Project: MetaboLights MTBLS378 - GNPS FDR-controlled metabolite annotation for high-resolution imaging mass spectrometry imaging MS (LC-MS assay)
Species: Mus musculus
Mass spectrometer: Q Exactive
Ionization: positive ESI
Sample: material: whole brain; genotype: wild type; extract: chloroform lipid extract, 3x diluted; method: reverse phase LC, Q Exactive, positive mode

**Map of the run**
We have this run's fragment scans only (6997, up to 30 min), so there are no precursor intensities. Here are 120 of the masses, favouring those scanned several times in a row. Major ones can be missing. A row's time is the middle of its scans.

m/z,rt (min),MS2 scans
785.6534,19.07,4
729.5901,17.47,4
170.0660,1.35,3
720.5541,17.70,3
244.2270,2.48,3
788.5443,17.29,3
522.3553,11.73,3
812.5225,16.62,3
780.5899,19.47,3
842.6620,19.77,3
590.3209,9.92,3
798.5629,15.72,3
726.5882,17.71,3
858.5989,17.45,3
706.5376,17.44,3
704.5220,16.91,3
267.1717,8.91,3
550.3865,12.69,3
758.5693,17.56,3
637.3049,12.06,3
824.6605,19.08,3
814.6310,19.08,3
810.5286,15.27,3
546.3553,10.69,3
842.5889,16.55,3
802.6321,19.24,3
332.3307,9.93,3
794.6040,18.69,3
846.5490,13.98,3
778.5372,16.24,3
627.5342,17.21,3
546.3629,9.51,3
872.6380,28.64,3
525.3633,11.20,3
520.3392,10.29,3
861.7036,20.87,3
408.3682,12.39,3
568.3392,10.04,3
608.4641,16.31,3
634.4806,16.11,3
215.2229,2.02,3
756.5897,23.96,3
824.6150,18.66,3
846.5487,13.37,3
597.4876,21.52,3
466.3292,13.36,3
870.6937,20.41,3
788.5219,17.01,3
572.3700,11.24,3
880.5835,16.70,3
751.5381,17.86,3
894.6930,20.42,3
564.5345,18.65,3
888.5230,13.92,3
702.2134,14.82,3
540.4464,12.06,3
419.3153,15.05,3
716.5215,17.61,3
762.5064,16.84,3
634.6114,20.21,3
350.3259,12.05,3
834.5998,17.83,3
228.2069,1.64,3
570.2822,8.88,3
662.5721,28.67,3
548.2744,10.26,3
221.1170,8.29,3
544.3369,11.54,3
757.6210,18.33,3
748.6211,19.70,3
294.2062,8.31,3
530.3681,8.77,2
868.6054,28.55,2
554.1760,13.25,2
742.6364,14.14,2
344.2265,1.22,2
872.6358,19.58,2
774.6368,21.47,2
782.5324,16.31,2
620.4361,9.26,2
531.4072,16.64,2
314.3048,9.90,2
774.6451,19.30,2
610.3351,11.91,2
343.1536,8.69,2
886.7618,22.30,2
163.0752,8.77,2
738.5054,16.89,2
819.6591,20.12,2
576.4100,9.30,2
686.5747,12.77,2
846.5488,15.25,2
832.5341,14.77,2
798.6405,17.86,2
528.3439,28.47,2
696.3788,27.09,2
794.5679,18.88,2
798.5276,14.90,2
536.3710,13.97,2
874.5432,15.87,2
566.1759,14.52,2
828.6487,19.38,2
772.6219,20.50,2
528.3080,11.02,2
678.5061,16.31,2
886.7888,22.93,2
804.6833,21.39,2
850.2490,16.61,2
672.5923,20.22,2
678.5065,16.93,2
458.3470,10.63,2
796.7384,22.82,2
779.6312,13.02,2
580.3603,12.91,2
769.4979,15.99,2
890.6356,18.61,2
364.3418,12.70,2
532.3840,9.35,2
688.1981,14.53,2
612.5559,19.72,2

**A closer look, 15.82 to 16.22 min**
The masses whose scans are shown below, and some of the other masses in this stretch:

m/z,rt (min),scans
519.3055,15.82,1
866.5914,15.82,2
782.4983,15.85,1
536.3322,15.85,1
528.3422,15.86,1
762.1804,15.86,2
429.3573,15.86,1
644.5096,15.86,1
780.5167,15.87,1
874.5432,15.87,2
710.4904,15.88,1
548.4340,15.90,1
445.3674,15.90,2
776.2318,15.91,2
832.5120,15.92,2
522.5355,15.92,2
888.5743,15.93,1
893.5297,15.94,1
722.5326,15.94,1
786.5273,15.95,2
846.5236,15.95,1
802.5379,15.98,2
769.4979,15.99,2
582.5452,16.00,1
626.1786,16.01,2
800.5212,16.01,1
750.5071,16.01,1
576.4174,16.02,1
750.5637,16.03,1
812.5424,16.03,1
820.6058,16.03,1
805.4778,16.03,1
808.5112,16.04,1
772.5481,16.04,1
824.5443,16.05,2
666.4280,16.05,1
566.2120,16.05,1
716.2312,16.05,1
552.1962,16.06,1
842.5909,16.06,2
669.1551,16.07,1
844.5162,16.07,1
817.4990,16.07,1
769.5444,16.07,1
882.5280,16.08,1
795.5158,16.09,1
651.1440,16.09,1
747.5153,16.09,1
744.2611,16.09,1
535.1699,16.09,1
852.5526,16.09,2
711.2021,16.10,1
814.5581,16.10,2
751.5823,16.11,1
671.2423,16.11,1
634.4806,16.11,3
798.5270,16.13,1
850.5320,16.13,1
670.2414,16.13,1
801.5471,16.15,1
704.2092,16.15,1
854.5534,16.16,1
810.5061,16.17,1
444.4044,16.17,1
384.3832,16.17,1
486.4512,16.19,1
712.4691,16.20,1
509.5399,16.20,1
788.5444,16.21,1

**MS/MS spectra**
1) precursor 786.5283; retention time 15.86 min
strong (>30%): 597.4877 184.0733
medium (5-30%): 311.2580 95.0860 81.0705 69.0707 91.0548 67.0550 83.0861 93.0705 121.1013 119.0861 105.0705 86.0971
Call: Peaks explained: 95.0860 C7H11+, 91.0548 C7H7+, 81.0705 C6H9+, 69.0707 C5H9+. Fragments are those of a phosphatidylglycerol (or its isomer BMP). Mass fits PG 36:5, C42H73O10P, as [M+NH4]+.

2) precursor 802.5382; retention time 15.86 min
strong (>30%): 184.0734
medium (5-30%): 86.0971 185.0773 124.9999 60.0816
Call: Fragments: 124.9999 C2H6O4P+, 86.0971 C5H12N+, 60.0816 C3H10N+. Lipid: PC 38:8 (C46H76NO8P, [M+H]+). Only the total of carbons and double bonds is known.

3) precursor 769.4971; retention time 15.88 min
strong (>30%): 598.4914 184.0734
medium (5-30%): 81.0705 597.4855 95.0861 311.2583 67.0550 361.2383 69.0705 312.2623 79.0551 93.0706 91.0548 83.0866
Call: Comes out with scan 1, and together they fit one molecule, C42H73O10P, as [M+NH4]+ there and [M+H]+ here. Going by this scan only: Small ions: 95.0861 C7H11+, 81.0705 C6H9+, 79.0551 C6H7+, 69.0705 C5H9+, 67.0550 C5H7+.

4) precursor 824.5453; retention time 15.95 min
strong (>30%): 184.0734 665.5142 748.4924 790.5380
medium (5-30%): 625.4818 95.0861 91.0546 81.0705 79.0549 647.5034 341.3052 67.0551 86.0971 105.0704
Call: Small ions: 95.0861 C7H11+, 91.0546 C7H7+, 81.0705 C6H9+, 79.0549 C6H7+, 67.0551 C5H7+. Possible markers: 91.0546 (benzyl or tropylium).

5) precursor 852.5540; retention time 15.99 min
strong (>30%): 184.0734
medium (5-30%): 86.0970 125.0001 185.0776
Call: Assigned ions: 125.0001 C2H6O4P+, 86.0970 C5H12N+. Lipid: PC 42:11 (C50H78NO8P, [M+H]+).

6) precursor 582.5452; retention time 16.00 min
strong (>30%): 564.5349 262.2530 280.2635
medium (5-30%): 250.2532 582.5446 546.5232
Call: Fragment formulas: 564.5349 C36H70NO3+, 280.2635 C18H34NO+, 262.2530 C18H32N+, 250.2532 C17H32N+. Likely formula C36H71NO4 ([M+H]+, ion C36H72NO4+).

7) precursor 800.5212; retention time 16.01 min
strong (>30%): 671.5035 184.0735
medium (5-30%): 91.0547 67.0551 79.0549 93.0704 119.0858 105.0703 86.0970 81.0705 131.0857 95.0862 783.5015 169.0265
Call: Probably PC 36:6, C44H76NO8P, as [M+Na]+. Another ion of the same compound would help confirm this.

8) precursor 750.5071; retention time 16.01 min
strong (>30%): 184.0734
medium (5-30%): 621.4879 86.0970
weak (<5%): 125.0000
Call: Assigned ions: 125.0000 C2H6O4P+, 86.0970 C5H12N+. PC 34:6, C42H72NO8P, [M+H]+; phosphatidylcholine by its class-specific fragments.

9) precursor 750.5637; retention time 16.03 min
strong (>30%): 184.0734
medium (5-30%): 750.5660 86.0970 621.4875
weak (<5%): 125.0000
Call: Composition C40H81NO9P+; not identified further.

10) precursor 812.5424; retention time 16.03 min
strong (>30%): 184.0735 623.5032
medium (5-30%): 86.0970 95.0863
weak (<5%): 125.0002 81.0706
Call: Fragments: 623.5032 C34H72O7P+, 86.0970 C5H12N+. Composition C44H79NO10P+; not identified further.

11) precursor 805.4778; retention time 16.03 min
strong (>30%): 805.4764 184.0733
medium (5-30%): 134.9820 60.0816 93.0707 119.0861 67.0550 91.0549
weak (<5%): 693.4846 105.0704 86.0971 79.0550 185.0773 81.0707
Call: Small ions: 119.0861 C9H11+, 93.0707 C7H9+, 91.0549 C7H7+, 67.0550 C5H7+, 60.0816 C3H10N+.

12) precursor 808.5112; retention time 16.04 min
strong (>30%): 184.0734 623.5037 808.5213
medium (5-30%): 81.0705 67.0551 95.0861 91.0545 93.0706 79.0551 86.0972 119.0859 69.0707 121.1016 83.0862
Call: Fragment formulas: 95.0861 C7H11+, 93.0706 C7H9+, 91.0545 C7H7+, 81.0705 C6H9+, 79.0551 C6H7+, 67.0551 C5H7+. [M+H]+ of PS 38:6, C44H74NO10P (rule-based lipid annotation).

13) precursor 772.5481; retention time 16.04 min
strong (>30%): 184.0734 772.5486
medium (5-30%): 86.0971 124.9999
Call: Composition C40H80NNaO9P+; not identified further. Another ion of the same compound would help confirm this.

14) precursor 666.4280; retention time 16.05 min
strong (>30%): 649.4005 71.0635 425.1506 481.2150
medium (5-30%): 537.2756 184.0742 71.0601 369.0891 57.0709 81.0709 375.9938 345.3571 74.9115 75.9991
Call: Small ions: 81.0709 C6H9+, 71.0601 C3H7N2+.

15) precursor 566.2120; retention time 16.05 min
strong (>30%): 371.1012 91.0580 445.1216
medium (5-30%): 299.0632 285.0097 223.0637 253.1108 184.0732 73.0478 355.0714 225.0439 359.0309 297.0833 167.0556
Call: Reads as siloxane background ion. A better scan would help confirm this.

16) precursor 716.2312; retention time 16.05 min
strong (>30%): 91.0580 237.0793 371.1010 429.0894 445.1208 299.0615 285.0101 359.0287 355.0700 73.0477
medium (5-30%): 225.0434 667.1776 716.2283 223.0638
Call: Reads as siloxane background ion.

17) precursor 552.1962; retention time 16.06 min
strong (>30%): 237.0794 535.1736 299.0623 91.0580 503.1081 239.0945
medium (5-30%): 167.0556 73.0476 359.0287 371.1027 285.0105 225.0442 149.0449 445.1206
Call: Reads as siloxane background ion.

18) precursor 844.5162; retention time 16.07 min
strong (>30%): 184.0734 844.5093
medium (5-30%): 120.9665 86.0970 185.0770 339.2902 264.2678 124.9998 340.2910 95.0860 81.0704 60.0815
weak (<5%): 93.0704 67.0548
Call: Small ions: 95.0860 C7H11+, 86.0970 C5H12N+, 81.0704 C6H9+, 60.0815 C3H10N+.

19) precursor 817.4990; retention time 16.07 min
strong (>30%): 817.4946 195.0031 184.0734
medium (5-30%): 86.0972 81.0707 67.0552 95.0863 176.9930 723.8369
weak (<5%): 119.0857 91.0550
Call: Small ions: 119.0857 C9H11+, 95.0863 C7H11+, 86.0972 C5H12N+, 81.0707 C6H9+, 67.0552 C5H7+.

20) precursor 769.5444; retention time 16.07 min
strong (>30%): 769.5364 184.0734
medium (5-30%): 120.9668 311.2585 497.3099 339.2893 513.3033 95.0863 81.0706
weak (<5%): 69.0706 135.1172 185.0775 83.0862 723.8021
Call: Small ions: 135.1172 C10H15+, 95.0863 C7H11+, 83.0862 C6H11+, 81.0706 C6H9+, 69.0706 C5H9+.

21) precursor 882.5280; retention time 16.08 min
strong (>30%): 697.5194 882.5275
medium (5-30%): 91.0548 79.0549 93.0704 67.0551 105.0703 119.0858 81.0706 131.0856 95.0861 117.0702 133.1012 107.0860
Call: Fragment formulas: 119.0858 C9H11+, 105.0703 C8H9+, 93.0704 C7H9+, 91.0548 C7H7+, 79.0549 C6H7+, 67.0551 C5H7+. [M+H]+ of PS 44:11, C50H76NO10P (rule-based lipid annotation). Sum composition; the individual chains are not resolved.

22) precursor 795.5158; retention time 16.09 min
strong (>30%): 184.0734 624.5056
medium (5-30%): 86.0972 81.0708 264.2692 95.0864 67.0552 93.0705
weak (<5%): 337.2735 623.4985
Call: Small ions: 95.0864 C7H11+, 93.0705 C7H9+, 86.0972 C5H12N+, 81.0708 C6H9+.

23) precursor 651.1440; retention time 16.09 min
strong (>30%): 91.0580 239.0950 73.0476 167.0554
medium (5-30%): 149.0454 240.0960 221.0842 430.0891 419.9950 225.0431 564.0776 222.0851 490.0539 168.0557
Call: Reads as siloxane background ion.

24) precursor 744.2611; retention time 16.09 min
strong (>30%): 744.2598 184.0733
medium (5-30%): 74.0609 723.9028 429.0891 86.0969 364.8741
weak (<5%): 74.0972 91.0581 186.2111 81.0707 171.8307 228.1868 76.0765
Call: Small ions: 86.0969 C5H12N+, 81.0707 C6H9+, 76.0765 C3H10NO+, 74.0972 C4H12N+, 74.0609 C3H8NO+.

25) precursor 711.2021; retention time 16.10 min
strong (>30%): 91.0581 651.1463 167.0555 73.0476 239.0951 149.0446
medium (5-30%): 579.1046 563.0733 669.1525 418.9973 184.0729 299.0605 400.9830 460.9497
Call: No annotation.

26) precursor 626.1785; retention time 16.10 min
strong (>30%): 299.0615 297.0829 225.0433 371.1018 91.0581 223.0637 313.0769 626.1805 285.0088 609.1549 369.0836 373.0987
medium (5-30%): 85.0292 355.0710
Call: Losses from the precursor: NH3 to 609.1549. Small ions: 85.0292 C4H5O2+.

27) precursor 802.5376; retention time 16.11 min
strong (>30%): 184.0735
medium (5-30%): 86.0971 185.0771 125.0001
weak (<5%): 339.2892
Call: Assigned ions: 125.0001 C2H6O4P+, 86.0971 C5H12N+. [M+H]+ of PC 38:8, C46H76NO8P (rule-based lipid annotation). Only the total of carbons and double bonds is known.

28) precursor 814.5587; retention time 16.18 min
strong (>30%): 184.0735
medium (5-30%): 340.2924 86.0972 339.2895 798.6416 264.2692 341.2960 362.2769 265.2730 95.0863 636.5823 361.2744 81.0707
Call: Fragments: 361.2744 C23H37O3+, 339.2895 C21H39O3+, 264.2692 C18H34N+, 95.0863 C7H11+, 86.0972 C5H12N+, 81.0707 C6H9+. Likely formula C44H80NO10P ([M+H]+, ion C44H81NO10P+). Likely class: Glycerophospholipids.
Structure candidates, most likely first:
- p-isopgf2-pc, CCCCCCCCCCCCCCCC(=O)OCC(COP(=O)([O-])OCC[N+](C)(C)C)OC(=O)CCCC=CCC1C(O)CC(O)C1C=CC(O)CCCCC as [M+H-H2O]+: 0.06
- CCCCCCCCC=CCCCCCCC=COC(COC(=O)CC=CCC1C(O)CC(O)C1C=CC(O)CCCCC)COP(=O)([O-])OCC[N+](C)(C)C as [M+H]+: 0.04
- CCCCCCCCCCCCCCC=COC(COC(=O)CCCC=CCC1C(O)CC(=O)C1C=CC(O)CCCCC)COP(=O)([O-])OCC[N+](C)(C)C as [M+H]+: 0.03
- other: 0.87

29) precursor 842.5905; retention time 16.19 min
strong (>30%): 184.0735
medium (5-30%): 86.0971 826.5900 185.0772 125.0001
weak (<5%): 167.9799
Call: Assigned product ions: 125.0001 C2H6O4P+, 86.0971 C5H12N+. A weak lead: PC 38:4;O2, C46H84NO10P, [M+H]+.

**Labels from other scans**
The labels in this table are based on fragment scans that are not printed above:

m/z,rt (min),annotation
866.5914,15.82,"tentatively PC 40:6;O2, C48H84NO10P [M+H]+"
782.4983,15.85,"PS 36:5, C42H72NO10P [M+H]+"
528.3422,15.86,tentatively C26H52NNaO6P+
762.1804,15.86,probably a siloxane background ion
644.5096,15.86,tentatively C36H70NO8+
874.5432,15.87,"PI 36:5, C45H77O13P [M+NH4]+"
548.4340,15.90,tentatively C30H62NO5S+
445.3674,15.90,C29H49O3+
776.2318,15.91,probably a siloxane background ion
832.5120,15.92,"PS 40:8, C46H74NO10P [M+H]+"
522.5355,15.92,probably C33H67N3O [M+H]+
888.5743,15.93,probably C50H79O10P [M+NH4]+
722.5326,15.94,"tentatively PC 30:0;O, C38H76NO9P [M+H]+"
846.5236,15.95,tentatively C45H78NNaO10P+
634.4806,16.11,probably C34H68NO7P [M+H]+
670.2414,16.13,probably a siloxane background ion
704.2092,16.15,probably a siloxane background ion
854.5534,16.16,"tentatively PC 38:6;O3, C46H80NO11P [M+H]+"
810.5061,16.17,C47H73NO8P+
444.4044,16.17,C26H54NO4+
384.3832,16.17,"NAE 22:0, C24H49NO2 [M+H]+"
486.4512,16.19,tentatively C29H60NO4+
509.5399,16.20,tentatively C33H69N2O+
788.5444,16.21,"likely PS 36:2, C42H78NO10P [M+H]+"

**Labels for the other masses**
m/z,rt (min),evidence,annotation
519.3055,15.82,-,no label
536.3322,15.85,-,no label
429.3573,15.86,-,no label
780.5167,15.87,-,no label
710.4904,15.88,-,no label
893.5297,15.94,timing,probably [M+Na]+ of the molecule that gives 888.5743 (C50H79O10P)
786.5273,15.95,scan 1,"PG 36:5 or its isomer BMP, C42H73O10P [M+NH4]+"
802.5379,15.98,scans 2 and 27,"PC 38:8, C46H76NO8P [M+H]+"
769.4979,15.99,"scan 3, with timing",probably [M+H]+ of the molecule that gives 786.5273 (PG 36:5 or its isomer BMP)
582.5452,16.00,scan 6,probably C36H71NO4 [M+H]+
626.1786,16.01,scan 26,no label
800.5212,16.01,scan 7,"likely PC 36:6, C44H76NO8P [M+Na]+"
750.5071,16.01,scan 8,"PC 34:6, C42H72NO8P [M+H]+"
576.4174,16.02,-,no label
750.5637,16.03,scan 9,C40H81NO9P+
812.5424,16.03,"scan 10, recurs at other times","C44H79NO10P+ (perhaps background, or a peak's tail)"
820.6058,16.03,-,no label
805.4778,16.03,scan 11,no label
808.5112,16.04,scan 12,"PS 38:6, C44H74NO10P [M+H]+"
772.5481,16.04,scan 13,probably C40H80NNaO9P+
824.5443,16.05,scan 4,no label
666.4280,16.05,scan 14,no label
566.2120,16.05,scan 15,probably a siloxane background ion
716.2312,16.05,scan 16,probably a siloxane background ion
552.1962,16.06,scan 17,probably a siloxane background ion
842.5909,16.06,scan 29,"tentatively PC 38:4;O2, C46H84NO10P [M+H]+"
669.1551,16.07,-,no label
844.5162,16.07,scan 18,no label
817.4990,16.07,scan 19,no label
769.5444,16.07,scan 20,no label
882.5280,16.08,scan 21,"PS 44:11, C50H76NO10P [M+H]+"
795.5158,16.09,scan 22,no label
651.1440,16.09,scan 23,probably a siloxane background ion
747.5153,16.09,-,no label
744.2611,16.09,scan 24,no label
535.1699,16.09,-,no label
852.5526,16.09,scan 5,"PC 42:11, C50H78NO8P [M+H]+"
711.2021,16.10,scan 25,no label
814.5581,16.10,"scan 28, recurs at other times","probably C44H80NO10P [M+H]+ (perhaps background, or a peak's tail)"
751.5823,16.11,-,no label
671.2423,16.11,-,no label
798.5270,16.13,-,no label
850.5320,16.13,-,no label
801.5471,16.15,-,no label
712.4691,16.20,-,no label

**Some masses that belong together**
- At 15.93 min, 2 masses probably come from one molecule, C50H79O10P: 888.5743 [M+NH4]+ and 893.5297 [M+Na]+.
- At 15.95 min, 2 masses probably come from one molecule, PG 36:5 or its isomer BMP (C42H73O10P): 786.5273 [M+NH4]+ and 769.4979 [M+H]+.